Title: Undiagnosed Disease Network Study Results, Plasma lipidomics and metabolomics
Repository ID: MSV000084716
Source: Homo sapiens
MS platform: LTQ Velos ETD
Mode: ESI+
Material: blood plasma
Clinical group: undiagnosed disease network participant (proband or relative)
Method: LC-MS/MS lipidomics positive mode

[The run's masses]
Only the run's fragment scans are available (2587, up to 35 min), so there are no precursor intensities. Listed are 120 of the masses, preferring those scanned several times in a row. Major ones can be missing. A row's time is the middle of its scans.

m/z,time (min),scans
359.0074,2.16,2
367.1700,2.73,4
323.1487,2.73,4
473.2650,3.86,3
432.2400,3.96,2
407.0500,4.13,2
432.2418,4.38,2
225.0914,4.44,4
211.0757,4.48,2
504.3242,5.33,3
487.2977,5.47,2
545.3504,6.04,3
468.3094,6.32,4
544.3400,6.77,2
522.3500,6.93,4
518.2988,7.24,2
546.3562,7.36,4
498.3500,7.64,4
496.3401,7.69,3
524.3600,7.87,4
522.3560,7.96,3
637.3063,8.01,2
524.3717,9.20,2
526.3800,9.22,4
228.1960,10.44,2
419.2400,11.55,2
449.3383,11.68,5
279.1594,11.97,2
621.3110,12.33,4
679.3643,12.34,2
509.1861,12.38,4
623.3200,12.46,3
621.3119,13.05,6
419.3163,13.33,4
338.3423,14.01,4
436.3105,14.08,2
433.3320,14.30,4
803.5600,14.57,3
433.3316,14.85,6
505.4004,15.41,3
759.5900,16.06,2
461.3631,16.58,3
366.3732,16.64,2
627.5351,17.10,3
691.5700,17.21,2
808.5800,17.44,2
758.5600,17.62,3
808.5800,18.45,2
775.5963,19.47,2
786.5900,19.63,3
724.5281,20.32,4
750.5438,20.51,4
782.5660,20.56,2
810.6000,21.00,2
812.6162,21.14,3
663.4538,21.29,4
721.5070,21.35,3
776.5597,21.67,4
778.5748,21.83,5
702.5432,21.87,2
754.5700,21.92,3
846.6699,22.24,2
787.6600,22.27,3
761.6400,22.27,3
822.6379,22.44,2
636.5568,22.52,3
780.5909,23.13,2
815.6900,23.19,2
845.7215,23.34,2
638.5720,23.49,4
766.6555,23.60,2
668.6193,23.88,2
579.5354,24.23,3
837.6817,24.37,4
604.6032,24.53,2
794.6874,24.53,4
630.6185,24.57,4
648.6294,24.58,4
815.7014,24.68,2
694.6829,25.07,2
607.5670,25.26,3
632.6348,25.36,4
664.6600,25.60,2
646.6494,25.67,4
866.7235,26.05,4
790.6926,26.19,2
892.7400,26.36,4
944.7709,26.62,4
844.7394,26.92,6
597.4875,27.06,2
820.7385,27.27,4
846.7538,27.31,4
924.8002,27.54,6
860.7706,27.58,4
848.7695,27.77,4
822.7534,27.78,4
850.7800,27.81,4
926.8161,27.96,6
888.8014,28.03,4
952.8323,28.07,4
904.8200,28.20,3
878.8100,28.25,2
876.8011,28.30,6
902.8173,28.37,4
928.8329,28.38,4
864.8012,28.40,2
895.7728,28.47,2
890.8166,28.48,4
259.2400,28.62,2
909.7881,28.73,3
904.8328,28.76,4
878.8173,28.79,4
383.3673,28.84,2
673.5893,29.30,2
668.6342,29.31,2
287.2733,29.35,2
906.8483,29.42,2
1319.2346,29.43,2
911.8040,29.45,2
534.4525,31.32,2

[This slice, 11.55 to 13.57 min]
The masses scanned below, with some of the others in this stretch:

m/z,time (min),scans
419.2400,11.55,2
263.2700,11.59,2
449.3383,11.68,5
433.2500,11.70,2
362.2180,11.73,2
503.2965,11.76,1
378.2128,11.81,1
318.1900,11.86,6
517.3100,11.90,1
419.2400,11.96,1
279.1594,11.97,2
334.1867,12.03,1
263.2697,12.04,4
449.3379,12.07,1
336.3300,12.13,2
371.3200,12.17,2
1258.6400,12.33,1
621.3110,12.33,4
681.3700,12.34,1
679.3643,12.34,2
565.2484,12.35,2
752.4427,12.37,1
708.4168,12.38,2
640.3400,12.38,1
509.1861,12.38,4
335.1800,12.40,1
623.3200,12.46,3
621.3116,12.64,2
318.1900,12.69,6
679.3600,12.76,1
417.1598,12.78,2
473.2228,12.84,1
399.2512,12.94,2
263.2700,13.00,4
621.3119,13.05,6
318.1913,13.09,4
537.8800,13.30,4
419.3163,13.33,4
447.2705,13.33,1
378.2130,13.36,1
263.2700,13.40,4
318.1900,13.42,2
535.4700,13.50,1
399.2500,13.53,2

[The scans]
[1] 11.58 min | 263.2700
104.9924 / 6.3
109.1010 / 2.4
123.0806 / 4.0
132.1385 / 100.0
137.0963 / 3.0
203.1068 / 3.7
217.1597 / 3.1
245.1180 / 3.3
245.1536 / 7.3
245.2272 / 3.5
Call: Tentative composition C14H35N2O2+.
Fragment ions:
- 132.1385 = C7H18NO+

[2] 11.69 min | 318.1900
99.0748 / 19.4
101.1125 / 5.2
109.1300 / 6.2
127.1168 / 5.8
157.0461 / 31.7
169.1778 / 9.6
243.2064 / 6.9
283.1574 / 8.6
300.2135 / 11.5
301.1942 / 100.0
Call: Composition C15H28NO6+; not identified further. This scan alone may not settle the call. Some main peaks are unassigned, so the spectrum may be mixed.

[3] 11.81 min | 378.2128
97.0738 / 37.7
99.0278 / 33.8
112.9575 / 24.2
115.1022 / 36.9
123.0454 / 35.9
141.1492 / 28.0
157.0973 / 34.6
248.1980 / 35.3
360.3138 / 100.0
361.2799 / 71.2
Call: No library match. No confident formula. Small ions: 157.0973 C7H13N2O2+.

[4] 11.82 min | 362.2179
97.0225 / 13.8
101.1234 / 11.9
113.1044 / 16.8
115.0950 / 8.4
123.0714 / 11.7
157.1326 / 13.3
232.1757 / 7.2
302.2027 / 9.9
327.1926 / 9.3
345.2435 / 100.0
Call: Composition C17H32NO7+; not identified further. This scan alone may not settle the call.

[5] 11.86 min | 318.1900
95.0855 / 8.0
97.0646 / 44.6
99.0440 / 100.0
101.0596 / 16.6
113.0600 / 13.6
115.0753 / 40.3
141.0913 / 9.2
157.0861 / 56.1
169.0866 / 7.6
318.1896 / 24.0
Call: C15H28NO6+; most likely C15H24O6 as [M+NH4]+. No structure assigned.
Fragment ions:
- 318.1896 = C15H28NO6+ precursor
- 169.0866 = C9H13O3+
- 157.0861 = C8H13O3+
- 141.0913 = C8H13O2+
- 115.0753 = C6H11O2+
- 113.0600 = C6H9O2+
- 101.0596 = C5H9O2+
- 99.0440 = C5H7O2+
- 97.0646 = C6H9O+
- 95.0855 = C7H11+

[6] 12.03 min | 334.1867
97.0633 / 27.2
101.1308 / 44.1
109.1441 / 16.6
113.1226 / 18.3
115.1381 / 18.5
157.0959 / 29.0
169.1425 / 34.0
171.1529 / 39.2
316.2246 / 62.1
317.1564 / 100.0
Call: Tentative composition C15H28NO7+. This scan alone may not settle the call.

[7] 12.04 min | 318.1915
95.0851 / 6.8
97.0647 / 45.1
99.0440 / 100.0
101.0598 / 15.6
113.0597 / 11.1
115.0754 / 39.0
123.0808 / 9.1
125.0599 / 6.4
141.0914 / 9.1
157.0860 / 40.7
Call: C15H28NO6+; most likely C15H24O6 as [M+NH4]+. No structure assigned.
Fragment ions:
- 157.0860 = C8H13O3+
- 141.0914 = C8H13O2+
- 125.0599 = C7H9O2+
- 123.0808 = C8H11O+
- 115.0754 = C6H11O2+
- 113.0597 = C6H9O2+
- 101.0598 = C5H9O2+
- 99.0440 = C5H7O2+
- 97.0647 = C6H9O+
- 95.0851 = C7H11+

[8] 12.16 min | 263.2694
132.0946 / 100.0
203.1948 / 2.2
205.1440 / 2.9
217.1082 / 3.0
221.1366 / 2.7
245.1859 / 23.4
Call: Tentative composition C14H35N2O2+. This scan alone may not settle the call.

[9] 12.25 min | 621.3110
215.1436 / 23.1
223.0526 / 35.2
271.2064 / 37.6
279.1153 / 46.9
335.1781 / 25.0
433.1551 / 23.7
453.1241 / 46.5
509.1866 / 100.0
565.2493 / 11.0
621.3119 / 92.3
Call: C33H51O7P2+; most likely C33H50O7P2 as [M+H]+. No structure assigned. Class: Benzene and substituted derivatives.
Fragment ions:
- 621.3119 = C33H51O7P2+ precursor
- 565.2493 = C29H43O7P2+ (C4H8 lost)
- 509.1866 = C25H35O7P2+
- 453.1241 = C21H27O7P2+
- 433.1551 = C19H31O7P2+
- 335.1781 = C19H28O3P+
- 279.1153 = C15H20O3P+
- 271.2064 = C19H27O+
- 223.0526 = C11H12O3P+
- 215.1436 = C15H19O+

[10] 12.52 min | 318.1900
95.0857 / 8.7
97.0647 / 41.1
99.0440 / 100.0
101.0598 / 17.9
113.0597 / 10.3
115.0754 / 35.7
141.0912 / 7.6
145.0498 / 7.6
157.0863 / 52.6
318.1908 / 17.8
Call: C15H28NO6+; most likely C15H24O6 as [M+NH4]+. No structure assigned.
Fragment ions:
- 318.1908 = C15H28NO6+ precursor
- 157.0863 = C8H13O3+
- 145.0498 = C6H9O4+
- 141.0912 = C8H13O2+
- 115.0754 = C6H11O2+
- 113.0597 = C6H9O2+
- 101.0598 = C5H9O2+
- 99.0440 = C5H7O2+
- 97.0647 = C6H9O+
- 95.0857 = C7H11+

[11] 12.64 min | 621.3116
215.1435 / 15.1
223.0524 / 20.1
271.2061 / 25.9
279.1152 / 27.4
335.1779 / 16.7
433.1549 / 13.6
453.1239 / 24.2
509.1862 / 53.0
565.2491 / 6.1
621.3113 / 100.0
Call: C33H51O7P2+; most likely C33H50O7P2 as [M+H]+. No structure assigned. Class: Benzene and substituted derivatives.
Fragment ions:
- 621.3113 = C33H51O7P2+ precursor
- 565.2491 = C29H43O7P2+ (C4H8 lost)
- 509.1862 = C25H35O7P2+
- 453.1239 = C21H27O7P2+
- 433.1549 = C19H31O7P2+
- 335.1779 = C19H28O3P+
- 279.1152 = C15H20O3P+
- 271.2061 = C19H27O+
- 223.0524 = C11H12O3P+
- 215.1435 = C15H19O+

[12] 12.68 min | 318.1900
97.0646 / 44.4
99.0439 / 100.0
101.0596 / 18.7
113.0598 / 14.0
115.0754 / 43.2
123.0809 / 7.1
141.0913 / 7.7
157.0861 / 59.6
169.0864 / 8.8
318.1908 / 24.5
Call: C15H28NO6+; most likely C15H24O6 as [M+NH4]+. No structure assigned.
Fragment ions:
- 318.1908 = C15H28NO6+ precursor
- 169.0864 = C9H13O3+
- 157.0861 = C8H13O3+
- 141.0913 = C8H13O2+
- 123.0809 = C8H11O+
- 115.0754 = C6H11O2+
- 113.0598 = C6H9O2+
- 101.0596 = C5H9O2+
- 99.0439 = C5H7O2+
- 97.0646 = C6H9O+

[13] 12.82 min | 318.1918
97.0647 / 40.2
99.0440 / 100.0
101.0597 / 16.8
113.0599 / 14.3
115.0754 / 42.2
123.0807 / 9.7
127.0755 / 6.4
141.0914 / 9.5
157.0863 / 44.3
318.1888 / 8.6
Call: C15H28NO6+; most likely C15H24O6 as [M+NH4]+. No structure assigned.
Fragment ions:
- 318.1888 = C15H28NO6+ precursor
- 157.0863 = C8H13O3+
- 141.0914 = C8H13O2+
- 127.0755 = C7H11O2+
- 123.0807 = C8H11O+
- 115.0754 = C6H11O2+
- 113.0599 = C6H9O2+
- 101.0597 = C5H9O2+
- 99.0440 = C5H7O2+
- 97.0647 = C6H9O+

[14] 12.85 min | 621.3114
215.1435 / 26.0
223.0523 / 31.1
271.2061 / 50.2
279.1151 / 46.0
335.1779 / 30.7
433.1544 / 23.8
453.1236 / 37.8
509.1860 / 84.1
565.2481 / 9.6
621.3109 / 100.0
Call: C33H51O7P2+; most likely C33H50O7P2 as [M+H]+. No structure assigned. Class: Benzene and substituted derivatives.
Fragment ions:
- 621.3109 = C33H51O7P2+ precursor
- 565.2481 = C29H43O7P2+ (C4H8 lost)
- 509.1860 = C25H35O7P2+
- 453.1236 = C21H27O7P2+
- 433.1544 = C19H31O7P2+
- 335.1779 = C19H28O3P+
- 279.1151 = C15H20O3P+
- 271.2061 = C19H27O+
- 223.0523 = C11H12O3P+
- 215.1435 = C15H19O+

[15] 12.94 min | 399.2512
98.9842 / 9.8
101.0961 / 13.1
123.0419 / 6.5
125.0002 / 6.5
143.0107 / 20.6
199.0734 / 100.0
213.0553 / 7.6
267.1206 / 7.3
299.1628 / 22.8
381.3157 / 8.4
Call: Formula C18H39O7P, ion [M+H]+. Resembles Tri(butoxyethyl)phosphate (C(COCCCC)OP(=O)(OCCOCCCC)OCCOCCCC) but not peak for peak; possibly an isomer.
Fragment ions:
- 299.1628 = C12H28O6P+
- 199.0734 = C6H16O5P+
- 143.0107 = C2H8O5P+
- 125.0002 = C2H6O4P+
- 101.0961 = C6H13O+
- 98.9842 = H4O4P+

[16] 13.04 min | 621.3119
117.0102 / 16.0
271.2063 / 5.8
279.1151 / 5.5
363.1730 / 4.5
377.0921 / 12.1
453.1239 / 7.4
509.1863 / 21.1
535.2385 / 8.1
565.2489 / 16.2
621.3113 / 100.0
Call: [M+H]+ of C33H50O7P2; best candidate, uncertain: CC(C)(C)c1ccc(OP2OCC3(CO2)COP(=O)(Oc2ccc(C(C)(C)C)cc2C(C)(C)C)OC3)c(C(C)(C)C)c1.
Possible structures for C33H50O7P2 [M+H]+ (probability):
- 55% CC(C)(C)c1ccc(OP2OCC3(CO2)COP(=O)(Oc2ccc(C(C)(C)C)cc2C(C)(C)C)OC3)c(C(C)(C)C)c1
- 45% something else
Fragment ions:
- 621.3113 = C33H51O7P2+ precursor
- 565.2489 = C29H43O7P2+ (C4H8 lost)
- 535.2385 = C28H41O6P2+ (C5H10O lost)
- 509.1863 = C25H35O7P2+
- 453.1239 = C21H27O7P2+
- 377.0921 = C15H23O7P2+
- 363.1730 = C20H28O4P+
- 279.1151 = C15H20O3P+
- 271.2063 = C19H27O+

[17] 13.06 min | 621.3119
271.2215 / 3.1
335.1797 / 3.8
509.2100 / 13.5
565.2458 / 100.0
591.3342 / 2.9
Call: Tentative composition C33H51O7P2+. This scan alone may not settle the call.

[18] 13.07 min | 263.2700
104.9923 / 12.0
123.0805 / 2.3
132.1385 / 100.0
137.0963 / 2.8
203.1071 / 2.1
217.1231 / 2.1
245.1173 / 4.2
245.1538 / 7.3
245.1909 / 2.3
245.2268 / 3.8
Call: Tentative composition C14H35N2O2+.
Fragment ions:
- 132.1385 = C7H18NO+

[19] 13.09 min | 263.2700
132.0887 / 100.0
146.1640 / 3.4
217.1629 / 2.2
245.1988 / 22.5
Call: Tentative composition C14H35N2O2+. This scan alone may not settle the call.

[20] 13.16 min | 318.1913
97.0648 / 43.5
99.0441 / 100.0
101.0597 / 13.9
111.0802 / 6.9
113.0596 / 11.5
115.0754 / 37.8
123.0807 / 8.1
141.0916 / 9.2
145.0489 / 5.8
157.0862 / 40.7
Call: C15H28NO6+; most likely C15H24O6 as [M+NH4]+. No structure assigned.
Possible structures for C15H24O6 [M+NH4]+ (probability):
- 11% CC=COC1C(C2COC(C)(C)O2)OC2OC(C)(C)OC21
- 89% something else
Fragment ions:
- 157.0862 = C8H13O3+
- 145.0489 = C6H9O4+
- 141.0916 = C8H13O2+
- 123.0807 = C8H11O+
- 115.0754 = C6H11O2+
- 113.0596 = C6H9O2+
- 111.0802 = C7H11O+
- 101.0597 = C5H9O2+
- 99.0441 = C5H7O2+
- 97.0648 = C6H9O+

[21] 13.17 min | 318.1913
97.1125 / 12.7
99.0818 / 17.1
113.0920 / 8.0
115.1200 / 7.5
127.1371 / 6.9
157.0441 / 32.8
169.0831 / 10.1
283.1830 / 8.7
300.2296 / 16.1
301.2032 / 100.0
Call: Tentative composition C15H28NO6+. This scan alone may not settle the call. Some main peaks are unassigned, so the spectrum may be mixed.

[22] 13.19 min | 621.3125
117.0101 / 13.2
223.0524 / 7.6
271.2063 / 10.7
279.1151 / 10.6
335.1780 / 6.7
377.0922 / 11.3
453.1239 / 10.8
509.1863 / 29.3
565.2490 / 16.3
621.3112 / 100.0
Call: C33H51O7P2+; most likely C33H50O7P2 as [M+H]+. No structure assigned. This scan alone may not settle the call.
Possible structures for C33H50O7P2 [M+H]+ (probability):
- 26% CC(C)(C)c1ccc(OP2OCC3(CO2)COP(=O)(Oc2ccc(C(C)(C)C)cc2C(C)(C)C)OC3)c(C(C)(C)C)c1
- 3% CC(C)(C)c1ccc(OP2(=O)OCC3(CO2)COP(=O)(c2ccc(C(C)(C)C)cc2C(C)(C)C)OC3)c(C(C)(C)C)c1 (in silico)
- 71% something else
Fragment ions:
- 621.3112 = C33H51O7P2+ precursor
- 565.2490 = C29H43O7P2+ (C4H8 lost)
- 509.1863 = C25H35O7P2+
- 453.1239 = C21H27O7P2+
- 377.0922 = C15H23O7P2+
- 335.1780 = C19H28O3P+
- 279.1151 = C15H20O3P+
- 271.2063 = C19H27O+
- 223.0524 = C11H12O3P+

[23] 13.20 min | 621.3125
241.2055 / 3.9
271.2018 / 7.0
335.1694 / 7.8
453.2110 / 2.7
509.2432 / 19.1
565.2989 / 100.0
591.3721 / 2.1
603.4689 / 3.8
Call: Tentative composition C33H51O7P2+. This scan alone may not settle the call.

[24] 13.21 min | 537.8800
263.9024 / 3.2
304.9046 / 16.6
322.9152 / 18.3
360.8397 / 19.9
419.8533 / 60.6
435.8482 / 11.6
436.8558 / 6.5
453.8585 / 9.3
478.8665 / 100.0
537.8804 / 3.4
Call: Reads as inorganic or metal-containing ion.

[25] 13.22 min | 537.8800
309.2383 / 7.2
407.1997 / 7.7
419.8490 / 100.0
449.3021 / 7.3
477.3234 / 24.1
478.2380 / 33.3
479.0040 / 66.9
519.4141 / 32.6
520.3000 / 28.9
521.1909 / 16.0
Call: Reads as inorganic or metal-containing ion. This scan alone may not settle the call.

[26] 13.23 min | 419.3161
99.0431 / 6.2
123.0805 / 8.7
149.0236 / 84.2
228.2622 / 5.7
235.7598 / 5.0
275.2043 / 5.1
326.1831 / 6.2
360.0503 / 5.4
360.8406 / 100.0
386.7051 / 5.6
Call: Composition C26H43O4+; not identified further. This scan alone may not settle the call.

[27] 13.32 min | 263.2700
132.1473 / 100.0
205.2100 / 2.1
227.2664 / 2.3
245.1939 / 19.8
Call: Tentative composition C14H35N2O2+. This scan alone may not settle the call. Some main peaks are unassigned, so the spectrum may be mixed.

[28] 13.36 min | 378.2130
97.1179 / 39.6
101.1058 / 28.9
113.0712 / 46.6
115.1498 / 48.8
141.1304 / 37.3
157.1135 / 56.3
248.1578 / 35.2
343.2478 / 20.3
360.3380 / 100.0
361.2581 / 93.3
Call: Tentative composition C17H32NO8+. This scan alone may not settle the call.

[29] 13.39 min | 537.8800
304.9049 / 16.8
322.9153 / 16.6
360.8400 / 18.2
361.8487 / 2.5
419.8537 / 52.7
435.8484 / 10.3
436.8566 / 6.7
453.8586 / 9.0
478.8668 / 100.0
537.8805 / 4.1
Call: Reads as inorganic or metal-containing ion.

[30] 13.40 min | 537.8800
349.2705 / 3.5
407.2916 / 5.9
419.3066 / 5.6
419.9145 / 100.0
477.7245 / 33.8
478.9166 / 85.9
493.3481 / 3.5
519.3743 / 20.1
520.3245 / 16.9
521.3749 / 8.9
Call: Reads as inorganic or metal-containing ion.

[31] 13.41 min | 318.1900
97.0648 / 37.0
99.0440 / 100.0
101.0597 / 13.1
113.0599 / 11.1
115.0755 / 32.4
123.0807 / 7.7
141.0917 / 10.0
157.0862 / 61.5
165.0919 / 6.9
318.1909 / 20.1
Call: C15H28NO6+; most likely C15H24O6 as [M+NH4]+. No structure assigned.
Fragment ions:
- 318.1909 = C15H28NO6+ precursor
- 165.0919 = C10H13O2+
- 157.0862 = C8H13O3+
- 141.0917 = C8H13O2+
- 123.0807 = C8H11O+
- 115.0755 = C6H11O2+
- 113.0599 = C6H9O2+
- 101.0597 = C5H9O2+
- 99.0440 = C5H7O2+
- 97.0648 = C6H9O+

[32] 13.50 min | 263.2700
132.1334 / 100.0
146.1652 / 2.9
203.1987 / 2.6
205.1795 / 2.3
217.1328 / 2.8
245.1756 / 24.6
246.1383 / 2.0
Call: Tentative composition C14H35N2O2+. This scan alone may not settle the call. Some main peaks are unassigned, so the spectrum may be mixed.

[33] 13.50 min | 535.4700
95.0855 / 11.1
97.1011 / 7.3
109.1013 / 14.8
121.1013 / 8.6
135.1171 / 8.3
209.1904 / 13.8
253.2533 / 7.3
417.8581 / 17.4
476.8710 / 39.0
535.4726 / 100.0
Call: Tentative composition C34H63O4+. This scan alone may not settle the call.
Fragment ions:
- 535.4726 = C34H63O4+ precursor
- 253.2533 = C17H33O+
- 209.1904 = C14H25O+
- 135.1171 = C10H15+
- 121.1013 = C9H13+
- 109.1013 = C8H13+
- 97.1011 = C7H13+
- 95.0855 = C7H11+

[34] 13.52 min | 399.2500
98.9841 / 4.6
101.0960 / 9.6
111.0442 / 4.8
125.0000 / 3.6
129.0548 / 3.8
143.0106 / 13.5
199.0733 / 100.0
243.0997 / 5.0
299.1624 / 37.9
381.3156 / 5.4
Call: Tentative: Tri(butoxyethyl)phosphate (C18H39O7P, [M+H]+), CCCCOCCOP(=O)(OCCOCCCC)OCCOCCCC, or a close isomer.
Fragment ions:
- 299.1624 = C12H28O6P+
- 243.0997 = C8H20O6P+
- 199.0733 = C6H16O5P+
- 143.0106 = C2H8O5P+
- 125.0000 = C2H6O4P+
- 101.0960 = C6H13O+
- 98.9841 = H4O4P+

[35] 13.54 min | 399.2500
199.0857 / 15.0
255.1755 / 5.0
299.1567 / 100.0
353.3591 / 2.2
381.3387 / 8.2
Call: Composition C18H40O7P+; not identified further. This scan alone may not settle the call. Some main peaks are unassigned, so the spectrum may be mixed.

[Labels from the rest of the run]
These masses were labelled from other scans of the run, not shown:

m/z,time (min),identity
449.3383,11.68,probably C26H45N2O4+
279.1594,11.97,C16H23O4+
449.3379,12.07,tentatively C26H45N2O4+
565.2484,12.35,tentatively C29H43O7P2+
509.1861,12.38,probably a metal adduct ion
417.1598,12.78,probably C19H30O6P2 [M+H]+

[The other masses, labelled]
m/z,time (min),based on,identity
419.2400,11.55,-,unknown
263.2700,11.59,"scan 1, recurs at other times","tentatively C14H35N2O2+ (perhaps background, or a peak's tail)"
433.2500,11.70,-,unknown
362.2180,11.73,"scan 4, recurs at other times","probably C17H32NO7+ (perhaps background, or a peak's tail)"
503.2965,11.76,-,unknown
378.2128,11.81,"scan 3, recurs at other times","unknown (perhaps background, or a peak's tail)"
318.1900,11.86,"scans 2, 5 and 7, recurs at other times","probably C15H24O6 [M+NH4]+ (perhaps background, or a peak's tail)"
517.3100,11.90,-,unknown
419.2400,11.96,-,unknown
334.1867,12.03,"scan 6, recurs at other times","tentatively C15H28NO7+ (perhaps background, or a peak's tail)"
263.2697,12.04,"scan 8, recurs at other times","tentatively C14H35N2O2+ (perhaps background, or a peak's tail)"
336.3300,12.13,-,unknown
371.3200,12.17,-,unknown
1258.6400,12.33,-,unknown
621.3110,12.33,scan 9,probably C33H50O7P2 [M+H]+
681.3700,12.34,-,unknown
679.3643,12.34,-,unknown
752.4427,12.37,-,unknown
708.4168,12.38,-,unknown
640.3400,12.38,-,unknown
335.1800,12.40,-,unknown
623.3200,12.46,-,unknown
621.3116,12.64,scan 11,probably C33H50O7P2 [M+H]+
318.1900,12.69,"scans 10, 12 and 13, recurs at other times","probably C15H24O6 [M+NH4]+ (perhaps background, or a peak's tail)"
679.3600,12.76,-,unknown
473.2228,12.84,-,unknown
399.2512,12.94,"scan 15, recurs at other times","tentatively Tri(butoxyethyl)phosphate or an isomer, C18H39O7P [M+H]+, usually a lab contaminant (perhaps background, or a peak's tail)"
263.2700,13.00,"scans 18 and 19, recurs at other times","tentatively C14H35N2O2+ (perhaps background, or a peak's tail)"
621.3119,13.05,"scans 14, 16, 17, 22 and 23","tentatively CC(C)(C)c1ccc(OP2OCC3(CO2)COP(=O)(Oc2ccc(C(C)(C)C)cc2C(C)(C)C)OC3)c(C(C)(C)C)c1, C33H50O7P2 [M+H]+, usually a lab contaminant"
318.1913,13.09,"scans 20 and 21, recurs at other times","probably C15H24O6 [M+NH4]+ (perhaps background, or a peak's tail)"
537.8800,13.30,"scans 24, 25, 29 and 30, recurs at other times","probably an inorganic or metal-containing ion (perhaps background, or a peak's tail)"
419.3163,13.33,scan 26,probably C26H43O4+
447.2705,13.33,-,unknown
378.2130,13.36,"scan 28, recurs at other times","tentatively C17H32NO8+ (perhaps background, or a peak's tail)"
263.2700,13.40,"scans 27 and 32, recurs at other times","tentatively C14H35N2O2+ (the spectrum may be mixed) (perhaps background, or a peak's tail)"
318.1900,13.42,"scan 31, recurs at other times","probably C15H24O6 [M+NH4]+ (perhaps background, or a peak's tail)"
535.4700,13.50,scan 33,tentatively C34H63O4+
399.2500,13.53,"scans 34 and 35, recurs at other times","tentatively Tri(butoxyethyl)phosphate or an isomer, C18H39O7P [M+H]+, usually a lab contaminant (perhaps background, or a peak's tail)"